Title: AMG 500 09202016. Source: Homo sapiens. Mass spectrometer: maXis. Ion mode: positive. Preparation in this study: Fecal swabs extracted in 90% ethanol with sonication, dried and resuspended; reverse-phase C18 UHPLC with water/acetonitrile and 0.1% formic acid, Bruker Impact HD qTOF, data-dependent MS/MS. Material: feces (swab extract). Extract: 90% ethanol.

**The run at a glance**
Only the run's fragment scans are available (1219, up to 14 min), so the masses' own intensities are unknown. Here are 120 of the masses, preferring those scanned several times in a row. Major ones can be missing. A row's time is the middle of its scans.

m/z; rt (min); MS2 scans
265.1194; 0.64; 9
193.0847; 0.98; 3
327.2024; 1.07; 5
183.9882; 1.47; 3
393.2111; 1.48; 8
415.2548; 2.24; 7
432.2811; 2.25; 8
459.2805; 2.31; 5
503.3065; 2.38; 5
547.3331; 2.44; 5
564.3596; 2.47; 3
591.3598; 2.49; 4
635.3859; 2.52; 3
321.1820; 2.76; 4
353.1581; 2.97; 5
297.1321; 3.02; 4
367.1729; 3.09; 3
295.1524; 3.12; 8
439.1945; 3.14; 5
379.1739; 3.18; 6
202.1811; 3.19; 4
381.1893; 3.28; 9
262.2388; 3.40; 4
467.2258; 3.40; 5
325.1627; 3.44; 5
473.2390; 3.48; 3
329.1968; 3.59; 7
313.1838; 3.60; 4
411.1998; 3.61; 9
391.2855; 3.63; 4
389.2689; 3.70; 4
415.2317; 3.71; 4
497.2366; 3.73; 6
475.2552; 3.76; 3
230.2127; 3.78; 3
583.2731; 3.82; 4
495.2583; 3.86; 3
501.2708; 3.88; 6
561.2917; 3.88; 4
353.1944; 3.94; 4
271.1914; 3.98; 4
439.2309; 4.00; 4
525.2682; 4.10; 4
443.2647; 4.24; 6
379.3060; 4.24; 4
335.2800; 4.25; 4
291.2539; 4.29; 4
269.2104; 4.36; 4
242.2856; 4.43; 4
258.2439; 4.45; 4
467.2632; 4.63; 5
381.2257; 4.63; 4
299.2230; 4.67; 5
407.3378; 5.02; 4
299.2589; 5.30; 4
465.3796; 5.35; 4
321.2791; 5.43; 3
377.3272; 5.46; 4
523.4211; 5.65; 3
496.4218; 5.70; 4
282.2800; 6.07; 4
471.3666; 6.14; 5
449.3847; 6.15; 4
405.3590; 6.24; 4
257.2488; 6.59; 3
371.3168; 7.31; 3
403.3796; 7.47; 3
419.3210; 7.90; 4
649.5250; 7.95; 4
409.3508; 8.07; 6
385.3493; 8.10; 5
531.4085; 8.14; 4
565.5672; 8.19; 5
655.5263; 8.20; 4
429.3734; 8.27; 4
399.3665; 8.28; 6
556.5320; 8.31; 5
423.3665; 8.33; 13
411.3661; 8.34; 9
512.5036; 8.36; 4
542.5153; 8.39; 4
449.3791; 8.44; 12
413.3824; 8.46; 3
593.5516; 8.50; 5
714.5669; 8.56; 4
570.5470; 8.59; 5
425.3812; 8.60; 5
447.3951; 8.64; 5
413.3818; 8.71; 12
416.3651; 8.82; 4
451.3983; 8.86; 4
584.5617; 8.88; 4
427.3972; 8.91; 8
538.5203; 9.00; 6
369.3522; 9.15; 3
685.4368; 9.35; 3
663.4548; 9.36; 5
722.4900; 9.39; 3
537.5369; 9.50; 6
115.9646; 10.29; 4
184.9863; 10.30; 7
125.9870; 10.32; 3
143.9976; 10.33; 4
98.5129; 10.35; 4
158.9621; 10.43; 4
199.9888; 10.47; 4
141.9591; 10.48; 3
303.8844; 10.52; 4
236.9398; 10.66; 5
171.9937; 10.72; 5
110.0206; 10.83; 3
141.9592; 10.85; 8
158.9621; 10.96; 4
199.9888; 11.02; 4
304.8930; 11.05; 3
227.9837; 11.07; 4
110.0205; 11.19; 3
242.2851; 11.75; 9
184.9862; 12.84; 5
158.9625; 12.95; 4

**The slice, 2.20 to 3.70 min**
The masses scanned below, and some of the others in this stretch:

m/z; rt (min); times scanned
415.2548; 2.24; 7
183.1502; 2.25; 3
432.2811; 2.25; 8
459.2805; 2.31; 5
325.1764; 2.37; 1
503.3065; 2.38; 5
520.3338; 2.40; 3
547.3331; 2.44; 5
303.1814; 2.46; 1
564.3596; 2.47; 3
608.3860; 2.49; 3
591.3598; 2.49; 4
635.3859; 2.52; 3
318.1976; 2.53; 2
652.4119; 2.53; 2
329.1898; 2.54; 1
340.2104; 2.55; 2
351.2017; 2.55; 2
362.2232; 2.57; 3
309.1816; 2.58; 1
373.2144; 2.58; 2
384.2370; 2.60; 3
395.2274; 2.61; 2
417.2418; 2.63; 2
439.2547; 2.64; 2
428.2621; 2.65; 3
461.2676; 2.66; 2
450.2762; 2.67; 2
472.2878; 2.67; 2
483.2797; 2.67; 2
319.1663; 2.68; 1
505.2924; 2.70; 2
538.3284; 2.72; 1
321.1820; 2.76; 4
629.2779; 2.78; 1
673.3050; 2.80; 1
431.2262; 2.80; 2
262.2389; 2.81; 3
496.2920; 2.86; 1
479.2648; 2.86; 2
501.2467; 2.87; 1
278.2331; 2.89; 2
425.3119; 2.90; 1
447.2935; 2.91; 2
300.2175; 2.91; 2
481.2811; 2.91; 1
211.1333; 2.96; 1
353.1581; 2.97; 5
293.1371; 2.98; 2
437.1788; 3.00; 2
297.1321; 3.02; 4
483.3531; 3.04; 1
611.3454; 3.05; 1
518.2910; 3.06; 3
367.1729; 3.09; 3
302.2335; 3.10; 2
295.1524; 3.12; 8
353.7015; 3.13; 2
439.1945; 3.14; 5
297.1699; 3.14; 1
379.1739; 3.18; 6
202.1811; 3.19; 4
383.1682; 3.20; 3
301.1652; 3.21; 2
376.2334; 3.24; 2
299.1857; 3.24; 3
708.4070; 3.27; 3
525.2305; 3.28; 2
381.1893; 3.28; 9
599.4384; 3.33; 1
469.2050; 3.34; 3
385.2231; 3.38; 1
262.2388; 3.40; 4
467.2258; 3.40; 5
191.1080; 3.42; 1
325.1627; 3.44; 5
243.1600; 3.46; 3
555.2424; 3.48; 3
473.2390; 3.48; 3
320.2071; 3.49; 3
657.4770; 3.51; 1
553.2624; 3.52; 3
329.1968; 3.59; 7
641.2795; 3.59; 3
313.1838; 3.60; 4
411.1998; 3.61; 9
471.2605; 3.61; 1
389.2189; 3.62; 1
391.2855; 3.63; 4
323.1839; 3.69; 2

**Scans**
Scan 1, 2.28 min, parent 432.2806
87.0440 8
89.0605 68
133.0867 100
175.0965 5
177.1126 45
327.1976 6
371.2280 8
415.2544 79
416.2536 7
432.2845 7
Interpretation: [M+NH4]+ of C18H38O10, probably Nonaethylene glycol, OCCOCCOCCOCCOCCOCCOCCOCCOCCO. Likely class: Organooxygen compounds.
Peak formulas, by exact mass:
432.2845 C18H42NO10+ precursor
415.2544 C18H39O10+ (loss of NH3)
371.2280 C16H35O9+ (piece *OCCOCCOCCOCCOCCOCCOCCOCCO)
177.1126 C8H17O4+ (piece *CCOCCOCCOCCO)
175.0965 C8H15O4+
133.0867 C6H13O3+ (piece *CCOCCOCCO)
89.0605 C4H9O2+ (piece *CCOCCO)
87.0440 C4H7O2+
Chance of each structure for C18H38O10 [M+NH4]+:
85% Nonaethylene glycol, OCCOCCOCCOCCOCCOCCOCCOCCOCCO
15% other

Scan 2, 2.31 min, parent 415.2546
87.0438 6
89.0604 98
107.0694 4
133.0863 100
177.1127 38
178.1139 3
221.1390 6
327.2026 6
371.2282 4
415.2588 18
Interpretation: Comes out with scan 1, and together they fit one molecule, C18H38O10, as [M+NH4]+ there and [M+H]+ here. [M+H]+, C18H38O10, C(CO)OCCOCCOCCOCCOCCOCCOCCOCCO, Nonaethylene glycol [level 2].
Peak formulas, by exact mass:
371.2282 C16H35O9+ (loss of C2H4O)
327.2026 C14H31O8+ (piece *OCCOCCOCCOCCOCCOCCOCCO)
221.1390 C10H21O5+ (piece *CCOCCOCCOCCOCCO)
177.1127 C8H17O4+ (piece *CCOCCOCCOCCO)
133.0863 C6H13O3+ (piece *CCOCCOCCO)
107.0694 C4H11O3+ (piece *OCCOCCO)
89.0604 C4H9O2+ (piece *CCOCCO)
87.0438 C4H7O2+

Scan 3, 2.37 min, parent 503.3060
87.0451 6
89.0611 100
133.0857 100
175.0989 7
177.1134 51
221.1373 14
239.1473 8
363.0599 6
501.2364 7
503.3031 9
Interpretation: The ion is C22H47O12+. This scan alone may not settle the call.

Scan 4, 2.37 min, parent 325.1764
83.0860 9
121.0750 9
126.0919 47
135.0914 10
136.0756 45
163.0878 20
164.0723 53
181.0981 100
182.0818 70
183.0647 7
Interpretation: Ion formula probably C16H25N2O5+.
Peak formulas, by exact mass:
183.0647 C9H11O4+
182.0818 C9H12NO3+
181.0981 C9H13N2O2+
136.0756 C8H10NO+
135.0914 C8H11N2+
126.0919 C7H12NO+
121.0750 C7H9N2+
83.0860 C6H11+

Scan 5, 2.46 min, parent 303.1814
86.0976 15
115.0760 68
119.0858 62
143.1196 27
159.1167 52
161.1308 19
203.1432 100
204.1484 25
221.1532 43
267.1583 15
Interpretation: Fragments with one fitting formula: 159.1167 C12H15+, 115.0760 C6H11O2+. Candidate ion formulas, none certain: C16H23N4O2+, score 0.09. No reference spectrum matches.

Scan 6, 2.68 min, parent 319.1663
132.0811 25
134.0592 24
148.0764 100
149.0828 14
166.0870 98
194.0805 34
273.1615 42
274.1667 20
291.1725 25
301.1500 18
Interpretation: Likely formula C17H22N2O4 ([M+H]+, ion C17H23N2O4+).
Peak formulas, by exact mass:
194.0805 C10H12NO3+
166.0870 C9H12NO2+
149.0828 C9H11NO+•
148.0764 C9H10NO+
134.0592 C8H8NO+
132.0811 C9H10N+

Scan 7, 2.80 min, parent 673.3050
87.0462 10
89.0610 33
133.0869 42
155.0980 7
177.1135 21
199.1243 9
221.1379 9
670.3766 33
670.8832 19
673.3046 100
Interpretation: Formula: undetermined. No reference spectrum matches.

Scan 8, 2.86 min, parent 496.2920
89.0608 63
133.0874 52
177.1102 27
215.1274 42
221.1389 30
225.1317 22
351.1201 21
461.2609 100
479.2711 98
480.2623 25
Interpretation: Ion formula probably C26H42NO8+. This ion alone may not settle the call.

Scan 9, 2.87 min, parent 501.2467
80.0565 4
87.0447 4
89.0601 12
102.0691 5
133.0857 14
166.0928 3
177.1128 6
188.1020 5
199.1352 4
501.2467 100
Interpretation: The ion is C26H38NaO8+. This ion alone may not settle the call.

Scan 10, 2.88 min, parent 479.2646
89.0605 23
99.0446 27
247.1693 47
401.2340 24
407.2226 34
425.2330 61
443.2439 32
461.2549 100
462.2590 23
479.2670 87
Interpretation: Likely formula C26H38O8 ([M+H]+, ion C26H39O8+).
Peak formulas, by exact mass:
479.2670 C26H39O8+ precursor
461.2549 C26H37O7+ (loss of H2O)
443.2439 C26H35O6+ (loss of 2 H2O)
425.2330 C26H33O5+ (loss of 3 H2O)
407.2226 C26H31O4+
401.2340 C24H33O5+ (loss of C2H6O3)
247.1693 C16H23O2+
99.0446 C5H7O2+
89.0605 C4H9O2+

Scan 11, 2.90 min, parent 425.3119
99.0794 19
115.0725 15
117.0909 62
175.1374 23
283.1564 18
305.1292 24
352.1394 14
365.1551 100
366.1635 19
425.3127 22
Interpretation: Formula: undetermined. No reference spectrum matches.

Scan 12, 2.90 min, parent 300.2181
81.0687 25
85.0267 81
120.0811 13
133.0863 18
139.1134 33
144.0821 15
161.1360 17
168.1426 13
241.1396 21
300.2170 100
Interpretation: Ion formula probably C16H30NO4+. This scan alone may not settle the call. Much of the strong signal is not assigned to this ion.

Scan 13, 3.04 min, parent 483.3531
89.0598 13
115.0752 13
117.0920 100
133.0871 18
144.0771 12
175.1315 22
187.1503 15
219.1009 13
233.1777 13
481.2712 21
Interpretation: The ion is C24H51O9+.

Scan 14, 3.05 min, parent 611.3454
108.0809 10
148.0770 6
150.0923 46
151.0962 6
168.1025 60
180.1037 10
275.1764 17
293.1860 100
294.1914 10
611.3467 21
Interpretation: Likely formula C33H46N4O7 ([M+H]+, ion C33H47N4O7+). Likely class: Tetrapyrroles and derivatives.
Peak formulas, by exact mass:
611.3467 C33H47N4O7+ precursor
293.1860 C16H25N2O3+
275.1764 C16H23N2O2+
168.1025 C9H14NO2+
108.0809 C7H10N+

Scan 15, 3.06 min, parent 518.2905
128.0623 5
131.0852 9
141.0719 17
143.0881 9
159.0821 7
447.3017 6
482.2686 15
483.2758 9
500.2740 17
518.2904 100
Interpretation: Precursor loses 2 H2O to 482.2686. Fragments with one fitting formula: 131.0852 C10H11+. Formula: undetermined. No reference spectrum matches.

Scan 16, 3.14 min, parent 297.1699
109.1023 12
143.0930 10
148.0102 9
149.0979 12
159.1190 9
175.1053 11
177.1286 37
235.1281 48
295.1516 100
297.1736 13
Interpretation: The ion is C16H25O5+. This scan alone may not settle the call.

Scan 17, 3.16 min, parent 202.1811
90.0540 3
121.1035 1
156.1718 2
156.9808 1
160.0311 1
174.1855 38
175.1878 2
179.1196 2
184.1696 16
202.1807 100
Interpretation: Likely formula C11H23NO2 ([M+H]+, ion C11H24NO2+).
Peak formulas, by exact mass:
202.1807 C11H24NO2+ precursor
184.1696 C11H22NO+ (loss of H2O)
174.1855 C10H24NO+ (loss of CO)
90.0540 C3H8NO2+
Chance of each structure for C11H23NO2 [M+H]+:
18% CCCCCCCCN(C=O)CCO (in silico)
82% other

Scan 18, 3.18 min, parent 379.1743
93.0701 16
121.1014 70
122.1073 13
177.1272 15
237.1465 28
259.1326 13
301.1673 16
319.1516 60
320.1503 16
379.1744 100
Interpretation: Likely formula C18H28O7 ([M+Na]+, ion C18H28NaO7+).
Peak formulas, by exact mass:
379.1744 C18H28NaO7+ precursor
319.1516 C16H24NaO5+ (loss of C2H4O2)
259.1326 C16H19O3+
237.1465 C12H22NaO3+
177.1272 C12H17O+
121.1014 C9H13+
93.0701 C7H9+

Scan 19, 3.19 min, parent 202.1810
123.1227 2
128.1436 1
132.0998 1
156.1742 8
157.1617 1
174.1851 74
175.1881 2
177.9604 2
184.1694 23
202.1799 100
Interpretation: Likely formula C11H23NO2 ([M+H]+, ion C11H24NO2+).
Peak formulas, by exact mass:
202.1799 C11H24NO2+ precursor
184.1694 C11H22NO+ (loss of H2O)
174.1851 C10H24NO+ (loss of CO)
156.1742 C10H22N+ (loss of CH2O2)
Chance of each structure for C11H23NO2 [M+H]+:
18% CCCCCCCCN(C=O)CCO (in silico)
82% other

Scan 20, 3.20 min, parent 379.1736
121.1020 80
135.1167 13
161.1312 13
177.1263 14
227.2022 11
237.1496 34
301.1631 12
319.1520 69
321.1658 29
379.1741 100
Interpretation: Likely formula C18H28O7 ([M+Na]+, ion C18H28NaO7+).
Peak formulas, by exact mass:
379.1741 C18H28NaO7+ precursor
321.1658 C16H26NaO5+ (loss of C2H2O2)
319.1520 C16H24NaO5+ (loss of C2H4O2)
237.1496 C14H21O3+
177.1263 C12H17O+
161.1312 C12H17+
135.1167 C10H15+
121.1020 C9H13+

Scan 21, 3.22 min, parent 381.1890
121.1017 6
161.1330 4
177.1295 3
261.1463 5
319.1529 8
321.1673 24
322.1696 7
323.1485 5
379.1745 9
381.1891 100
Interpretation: Likely formula C18H30O7 ([M+Na]+, ion C18H30NaO7+).
Peak formulas, by exact mass:
381.1891 C18H30NaO7+ precursor
321.1673 C16H26NaO5+ (loss of C2H4O2)
261.1463 C14H22NaO3+
161.1330 C12H17+
121.1017 C9H13+
Chance of each structure for C18H30O7 [M+Na]+:
16% 2-[6-(2,4-diacetyloxybutyl)-3-methyloxan-2-yl]ethyl acetate, CC(=O)OCCC(CC1CCC(C)C(CCOC(C)=O)O1)OC(C)=O
84% other

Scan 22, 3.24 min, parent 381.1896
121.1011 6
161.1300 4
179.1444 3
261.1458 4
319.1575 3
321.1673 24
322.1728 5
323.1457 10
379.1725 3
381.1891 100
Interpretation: Likely formula C18H30O7 ([M+Na]+, ion C18H30NaO7+).
Peak formulas, by exact mass:
381.1891 C18H30NaO7+ precursor
323.1457 C15H24NaO6+ (loss of C3H6O)
321.1673 C16H26NaO5+ (loss of C2H4O2)
261.1458 C14H22NaO3+
121.1011 C9H13+
Chance of each structure for C18H30O7 [M+Na]+:
16% 2-[6-(2,4-diacetyloxybutyl)-3-methyloxan-2-yl]ethyl acetate, CC(=O)OCCC(CC1CCC(C)C(CCOC(C)=O)O1)OC(C)=O
84% other

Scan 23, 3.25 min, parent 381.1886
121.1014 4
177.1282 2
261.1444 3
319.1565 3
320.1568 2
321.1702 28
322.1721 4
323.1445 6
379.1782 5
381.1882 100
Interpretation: Likely formula C18H30O7 ([M+Na]+, ion C18H30NaO7+).
Peak formulas, by exact mass:
381.1882 C18H30NaO7+ precursor
323.1445 C15H24NaO6+ (loss of C3H6O)
321.1702 C18H25O5+
261.1444 C14H22NaO3+
177.1282 C12H17O+
121.1014 C9H13+
Chance of each structure for C18H30O7 [M+Na]+:
18% 2-[6-(2,4-diacetyloxybutyl)-3-methyloxan-2-yl]ethyl acetate, CC(=O)OCCC(CC1CCC(C)C(CCOC(C)=O)O1)OC(C)=O
82% other

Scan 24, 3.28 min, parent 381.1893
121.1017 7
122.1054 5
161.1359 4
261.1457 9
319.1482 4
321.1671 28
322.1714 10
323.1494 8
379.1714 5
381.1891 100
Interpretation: Likely formula C18H30O7 ([M+Na]+, ion C18H30NaO7+).
Peak formulas, by exact mass:
381.1891 C18H30NaO7+ precursor
321.1671 C16H26NaO5+ (loss of C2H4O2)
261.1457 C14H22NaO3+
121.1017 C9H13+
Chance of each structure for C18H30O7 [M+Na]+:
18% 2-[6-(2,4-diacetyloxybutyl)-3-methyloxan-2-yl]ethyl acetate, CC(=O)OCCC(CC1CCC(C)C(CCOC(C)=O)O1)OC(C)=O
82% other

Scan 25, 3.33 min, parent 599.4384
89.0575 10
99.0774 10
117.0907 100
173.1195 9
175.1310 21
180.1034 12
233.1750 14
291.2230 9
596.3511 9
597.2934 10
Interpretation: [M+H]+ of C30H62O11; best candidate, uncertain: PPG (10), CC(O)COC(C)COC(C)COC(C)COC(C)COC(C)COC(C)COC(C)COC(C)COC(C)CO.
Peak formulas, by exact mass:
233.1750 C12H25O4+
117.0907 C6H13O2+
Chance of each structure for C30H62O11 [M+H]+:
52% PPG (10), CC(O)COC(C)COC(C)COC(C)COC(C)COC(C)COC(C)COC(C)COC(C)COC(C)CO
17% CC(O)COC(C)COC(C)COC(C)COC(C)COCC(C)OCC(C)OCC(C)OCC(C)OCC(C)O
31% other

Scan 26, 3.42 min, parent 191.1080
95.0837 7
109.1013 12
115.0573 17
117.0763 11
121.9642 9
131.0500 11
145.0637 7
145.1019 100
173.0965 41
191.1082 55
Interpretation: Precursor loses H2O to 173.0965, CH2O2 to 145.1019. Fragments with one fitting formula: 145.1019 C11H13+, 109.1013 C8H13+. Formula: undetermined. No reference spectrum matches.

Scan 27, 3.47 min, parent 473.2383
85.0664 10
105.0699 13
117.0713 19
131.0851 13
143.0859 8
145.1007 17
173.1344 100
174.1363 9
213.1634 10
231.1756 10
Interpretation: Ion formula probably C23H37O10+. Much of the strong signal is not assigned to this ion.

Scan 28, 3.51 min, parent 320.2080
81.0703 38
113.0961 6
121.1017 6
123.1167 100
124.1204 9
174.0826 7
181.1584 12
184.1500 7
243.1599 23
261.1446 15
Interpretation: Likely formula C15H26O6 ([M+NH4]+, ion C15H30NO6+).
Peak formulas, by exact mass:
243.1599 C13H23O4+ (loss of C2H7NO2)
181.1584 C12H21O+
123.1167 C9H15+
121.1017 C9H13+
113.0961 C7H13O+
81.0703 C6H9+

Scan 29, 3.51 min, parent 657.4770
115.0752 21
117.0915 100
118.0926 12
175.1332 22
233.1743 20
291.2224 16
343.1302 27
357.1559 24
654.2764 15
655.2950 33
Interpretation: [M+H]+ of C33H68O12, probably PPG (11), CC(O)COC(C)COC(C)COC(C)COC(C)COC(C)COC(C)COC(C)COC(C)COC(C)COC(C)CO.
Peak formulas, by exact mass:
233.1743 C12H25O4+
175.1332 C9H19O3+
117.0915 C6H13O2+
115.0752 C6H11O2+
Chance of each structure for C33H68O12 [M+H]+:
83% PPG (11), CC(O)COC(C)COC(C)COC(C)COC(C)COC(C)COC(C)COC(C)COC(C)COC(C)COC(C)CO
17% other

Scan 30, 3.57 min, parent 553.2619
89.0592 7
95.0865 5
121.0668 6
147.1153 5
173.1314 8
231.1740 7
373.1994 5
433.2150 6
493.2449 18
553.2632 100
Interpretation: Ion formula probably C26H42NaO11+.

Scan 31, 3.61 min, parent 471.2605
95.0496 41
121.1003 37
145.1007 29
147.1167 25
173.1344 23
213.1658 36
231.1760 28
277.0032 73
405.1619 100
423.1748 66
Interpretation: Ion formula probably C24H39O9+. This scan alone may not settle the call. Much of the strong signal is not assigned to this ion.

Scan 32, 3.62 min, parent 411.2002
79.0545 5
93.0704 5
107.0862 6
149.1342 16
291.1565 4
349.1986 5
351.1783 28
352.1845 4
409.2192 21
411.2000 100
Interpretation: Likely formula C19H32O8 ([M+Na]+, ion C19H32NaO8+).
Peak formulas, by exact mass:
411.2000 C19H32NaO8+ precursor
351.1783 C17H28NaO6+ (loss of C2H4O2)
349.1986 C18H30NaO5+ (loss of CH2O3)
291.1565 C15H24NaO4+
107.0862 C8H11+
93.0704 C7H9+
79.0545 C6H7+

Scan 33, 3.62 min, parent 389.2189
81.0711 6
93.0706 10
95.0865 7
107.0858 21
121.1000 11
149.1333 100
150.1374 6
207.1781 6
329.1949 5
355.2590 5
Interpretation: Elutes with scan 32, and the two masses fit one molecule, C19H32O8, as [M+Na]+ there and [M+H]+ here. The ion is then C19H33O8+.
Peak formulas, by exact mass:
329.1949 C17H29O6+ (loss of C2H4O2)
149.1333 C11H17+
121.1000 C9H13+
107.0858 C8H11+
93.0706 C7H9+

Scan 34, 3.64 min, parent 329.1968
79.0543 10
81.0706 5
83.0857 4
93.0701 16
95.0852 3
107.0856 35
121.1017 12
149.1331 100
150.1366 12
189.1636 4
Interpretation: Likely formula C17H28O6 ([M+H]+, ion C17H29O6+). Likely class: Carboxylic acids and derivatives.
Peak formulas, by exact mass:
149.1331 C11H17+
121.1017 C9H13+
107.0856 C8H11+
93.0701 C7H9+
81.0706 C6H9+
79.0543 C6H7+

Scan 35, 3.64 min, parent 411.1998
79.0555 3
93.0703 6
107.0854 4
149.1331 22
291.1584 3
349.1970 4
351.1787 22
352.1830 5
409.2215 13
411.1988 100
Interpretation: Likely formula C19H32O8 ([M+Na]+, ion C19H32NaO8+).
Peak formulas, by exact mass:
411.1988 C19H32NaO8+ precursor
349.1970 C18H30NaO5+ (loss of CH2O3)
291.1584 C17H23O4+
149.1331 C11H17+
107.0854 C8H11+
93.0703 C7H9+

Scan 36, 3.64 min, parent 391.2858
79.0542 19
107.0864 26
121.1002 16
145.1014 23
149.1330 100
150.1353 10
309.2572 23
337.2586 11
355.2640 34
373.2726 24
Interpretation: Likely formula C24H38O4 ([M+H]+, ion C24H39O4+). Likely class: Steroids and steroid derivatives.
Peak formulas, by exact mass:
373.2726 C24H37O3+ (loss of H2O)
355.2640 C24H35O2+ (loss of 2 H2O)
309.2572 C23H33+
149.1330 C11H17+
145.1014 C11H13+
121.1002 C9H13+
107.0864 C8H11+
79.0542 C6H7+
Chance of each structure for C24H38O4 [M+H]+:
20% 12-Ketolithocholic acid, CC(CCC(=O)O)C1CCC2C3CCC4CC(O)CCC4(C)C3CC(=O)C12C
6% 3beta-Hydroxy-11-oxo-5beta-cholan-24-oic Acid, CC(CCC(=O)O)C1CCC2C3CCC4CC(O)CCC4(C)C3C(=O)CC12C
6% 3a,7k-chenodeoxy-cholic-acid, CC(CCC(=O)O)C1CCC2C3C(=O)CC4CC(O)CCC4(C)C3CCC12C
3% 7beta-Hydroxy-12-oxo-5beta-cholan-24-oic Acid, CC(CCC(=O)O)C1CCC2C3C(O)CC4CCCCC4(C)C3CC(=O)C12C
65% other

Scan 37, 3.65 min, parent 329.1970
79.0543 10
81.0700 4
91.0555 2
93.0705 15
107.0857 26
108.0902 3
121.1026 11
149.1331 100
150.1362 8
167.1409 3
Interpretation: Likely formula C17H28O6 ([M+H]+, ion C17H29O6+).
Peak formulas, by exact mass:
149.1331 C11H17+
107.0857 C8H11+
93.0705 C7H9+
79.0543 C6H7+

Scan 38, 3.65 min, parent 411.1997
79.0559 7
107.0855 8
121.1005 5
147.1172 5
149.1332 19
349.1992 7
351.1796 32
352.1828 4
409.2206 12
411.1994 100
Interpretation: Likely formula C19H32O8 ([M+Na]+, ion C19H32NaO8+). Likely class: Carboxylic acids and derivatives.
Peak formulas, by exact mass:
411.1994 C19H32NaO8+ precursor
349.1992 C18H30NaO5+ (loss of CH2O3)
149.1332 C11H17+
147.1172 C11H15+
121.1005 C9H13+
107.0855 C8H11+

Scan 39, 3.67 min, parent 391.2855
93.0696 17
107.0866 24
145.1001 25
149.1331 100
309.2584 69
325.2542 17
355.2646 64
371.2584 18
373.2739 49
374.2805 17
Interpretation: C24H38O4, [M+H]+: 12-Ketolithocholic acid or an isomer (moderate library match). CC(CCC(=O)O)C1CCC2C3CCC4CC(O)CCC4(C)C3CC(=O)C12C.
Peak formulas, by exact mass:
373.2739 C24H37O3+ (loss of H2O)
355.2646 C24H35O2+ (loss of 2 H2O)
309.2584 C23H33+
149.1331 C11H17+
145.1001 C11H13+
93.0696 C7H9+

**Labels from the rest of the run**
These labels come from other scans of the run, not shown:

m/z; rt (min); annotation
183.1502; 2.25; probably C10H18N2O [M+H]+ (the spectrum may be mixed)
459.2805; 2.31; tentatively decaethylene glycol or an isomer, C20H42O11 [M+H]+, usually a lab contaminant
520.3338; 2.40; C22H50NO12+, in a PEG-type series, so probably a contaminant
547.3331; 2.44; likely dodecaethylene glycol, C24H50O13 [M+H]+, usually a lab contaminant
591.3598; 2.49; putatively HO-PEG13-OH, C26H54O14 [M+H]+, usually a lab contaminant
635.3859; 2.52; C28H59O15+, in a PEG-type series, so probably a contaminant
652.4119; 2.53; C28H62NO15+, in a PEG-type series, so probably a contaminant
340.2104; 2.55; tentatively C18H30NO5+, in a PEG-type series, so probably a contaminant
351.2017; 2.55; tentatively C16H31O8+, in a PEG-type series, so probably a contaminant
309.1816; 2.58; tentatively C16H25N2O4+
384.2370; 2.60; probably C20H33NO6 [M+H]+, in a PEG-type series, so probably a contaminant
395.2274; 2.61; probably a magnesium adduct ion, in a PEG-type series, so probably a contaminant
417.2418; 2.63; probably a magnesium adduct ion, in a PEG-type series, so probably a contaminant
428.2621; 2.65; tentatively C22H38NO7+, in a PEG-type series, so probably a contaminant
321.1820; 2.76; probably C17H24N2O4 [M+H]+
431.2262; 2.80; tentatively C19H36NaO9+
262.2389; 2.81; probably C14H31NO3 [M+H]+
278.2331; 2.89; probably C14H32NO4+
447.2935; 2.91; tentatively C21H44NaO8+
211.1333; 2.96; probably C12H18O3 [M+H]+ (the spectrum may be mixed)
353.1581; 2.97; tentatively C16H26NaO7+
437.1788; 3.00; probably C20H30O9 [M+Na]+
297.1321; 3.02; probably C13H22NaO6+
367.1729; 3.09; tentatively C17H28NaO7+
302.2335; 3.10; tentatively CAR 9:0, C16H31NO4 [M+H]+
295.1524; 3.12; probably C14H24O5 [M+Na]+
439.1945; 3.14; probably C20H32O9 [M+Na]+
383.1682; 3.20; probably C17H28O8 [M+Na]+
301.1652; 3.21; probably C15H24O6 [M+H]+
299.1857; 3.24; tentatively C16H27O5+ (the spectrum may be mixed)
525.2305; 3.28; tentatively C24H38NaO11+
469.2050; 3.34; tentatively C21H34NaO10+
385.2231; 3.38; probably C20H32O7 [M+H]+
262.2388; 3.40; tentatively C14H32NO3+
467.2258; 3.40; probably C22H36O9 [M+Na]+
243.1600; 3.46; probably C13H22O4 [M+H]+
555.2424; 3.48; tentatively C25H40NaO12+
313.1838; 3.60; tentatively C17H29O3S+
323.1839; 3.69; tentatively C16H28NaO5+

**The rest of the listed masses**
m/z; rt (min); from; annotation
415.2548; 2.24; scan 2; putatively Nonaethylene glycol, C18H38O10 [M+H]+, usually a lab contaminant
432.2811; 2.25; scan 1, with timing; probably [M+NH4]+ of the molecule that gives 415.2548 (putatively Nonaethylene glycol), usually a lab contaminant
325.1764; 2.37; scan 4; tentatively C16H25N2O5+
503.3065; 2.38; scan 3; probably C22H47O12+, in a PEG-type series, so probably a contaminant
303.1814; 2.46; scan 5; not assigned
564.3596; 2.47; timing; probably [M+NH4]+ of the molecule that gives 547.3331 (likely dodecaethylene glycol), usually a lab contaminant
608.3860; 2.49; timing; probably [M+NH4]+ of the molecule that gives 591.3598 (putatively HO-PEG13-OH), usually a lab contaminant
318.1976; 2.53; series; likely an ethoxylated polymer, one of a series with steps of C2H4O
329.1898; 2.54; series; likely an ethoxylated polymer, one of a series with steps of C2H4O
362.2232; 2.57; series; likely an ethoxylated polymer, one of a series with steps of C2H4O
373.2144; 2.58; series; likely an ethoxylated polymer, one of a series with steps of C2H4O
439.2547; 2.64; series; likely an ethoxylated polymer, one of a series with steps of C2H4O
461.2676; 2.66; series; likely an ethoxylated polymer, one of a series with steps of C2H4O
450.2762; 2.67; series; likely an ethoxylated polymer, one of a series with steps of C2H4O
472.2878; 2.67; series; likely an ethoxylated polymer, one of a series with steps of C2H4O
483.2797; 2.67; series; likely an ethoxylated polymer, one of a series with steps of C2H4O
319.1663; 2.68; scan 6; probably C17H22N2O4 [M+H]+
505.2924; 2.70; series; likely an ethoxylated polymer, one of a series with steps of C2H4O
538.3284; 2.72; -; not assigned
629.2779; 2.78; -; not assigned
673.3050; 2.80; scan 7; not assigned
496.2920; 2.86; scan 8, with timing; probably [M+NH4]+ of the molecule that gives 479.2648 (C26H38O8)
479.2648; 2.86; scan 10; probably C26H38O8 [M+H]+
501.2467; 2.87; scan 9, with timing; probably [M+Na]+ of the molecule that gives 479.2648 (C26H38O8)
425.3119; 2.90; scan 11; not assigned
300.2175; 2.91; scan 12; tentatively C16H30NO4+ (the spectrum may be mixed)
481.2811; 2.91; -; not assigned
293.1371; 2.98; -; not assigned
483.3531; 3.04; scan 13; probably C24H51O9+
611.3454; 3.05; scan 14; probably C33H46N4O7 [M+H]+
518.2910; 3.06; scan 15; not assigned
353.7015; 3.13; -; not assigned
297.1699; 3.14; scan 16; probably C16H25O5+
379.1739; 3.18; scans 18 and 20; probably C18H28O7 [M+Na]+
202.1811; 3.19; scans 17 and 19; probably C11H23NO2 [M+H]+
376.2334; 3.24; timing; probably [M+NH4]+ of the molecule that gives 381.1893 (C18H30O7)
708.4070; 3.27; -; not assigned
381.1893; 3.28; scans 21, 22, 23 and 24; probably C18H30O7 [M+Na]+
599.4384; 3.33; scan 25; tentatively PPG (10), C30H62O11 [M+H]+, usually a lab contaminant
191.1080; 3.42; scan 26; not assigned
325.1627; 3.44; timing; probably [M+Na]+ of the molecule that gives 320.2071 (C15H26O6)
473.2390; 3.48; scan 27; tentatively C23H37O10+ (the spectrum may be mixed)
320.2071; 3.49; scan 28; probably C15H26O6 [M+NH4]+
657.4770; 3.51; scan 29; likely PPG (11), C33H68O12 [M+H]+, usually a lab contaminant
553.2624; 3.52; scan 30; tentatively C26H42NaO11+
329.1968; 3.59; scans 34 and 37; probably C17H28O6 [M+H]+
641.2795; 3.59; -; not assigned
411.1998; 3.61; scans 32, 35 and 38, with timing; probably [M+Na]+ of the molecule that gives 389.2189 (C19H32O8)
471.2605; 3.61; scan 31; tentatively C24H39O9+ (the spectrum may be mixed)
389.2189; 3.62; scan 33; probably C19H32O8 [M+H]+
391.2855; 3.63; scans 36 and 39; tentatively 12-Ketolithocholic acid or an isomer, C24H38O4 [M+H]+

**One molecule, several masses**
- At 2.24 min, 2 masses probably come from one molecule, putatively Nonaethylene glycol (C18H38O10), usually a lab contaminant: 415.2548 [M+H]+ and 432.2811 [M+NH4]+.
- At 2.44 min, 2 masses probably come from one molecule, likely dodecaethylene glycol (C24H50O13), usually a lab contaminant: 547.3331 [M+H]+ and 564.3596 [M+NH4]+.
- At 2.49 min, 2 masses probably come from one molecule, putatively HO-PEG13-OH (C26H54O14), usually a lab contaminant: 591.3598 [M+H]+ and 608.3860 [M+NH4]+.
- At 2.86 min, 3 masses probably come from one molecule, C26H38O8: 479.2648 [M+H]+, 501.2467 [M+Na]+ and 496.2920 [M+NH4]+.
- At 3.28 min, 2 masses probably come from one molecule, C18H30O7: 381.1893 [M+Na]+ and 376.2334 [M+NH4]+.
- At 3.49 min, 2 masses probably come from one molecule, C15H26O6: 320.2071 [M+NH4]+ and 325.1627 [M+Na]+.
- At 3.62 min, 2 masses probably come from one molecule, C19H32O8: 389.2189 [M+H]+ and 411.1998 [M+Na]+.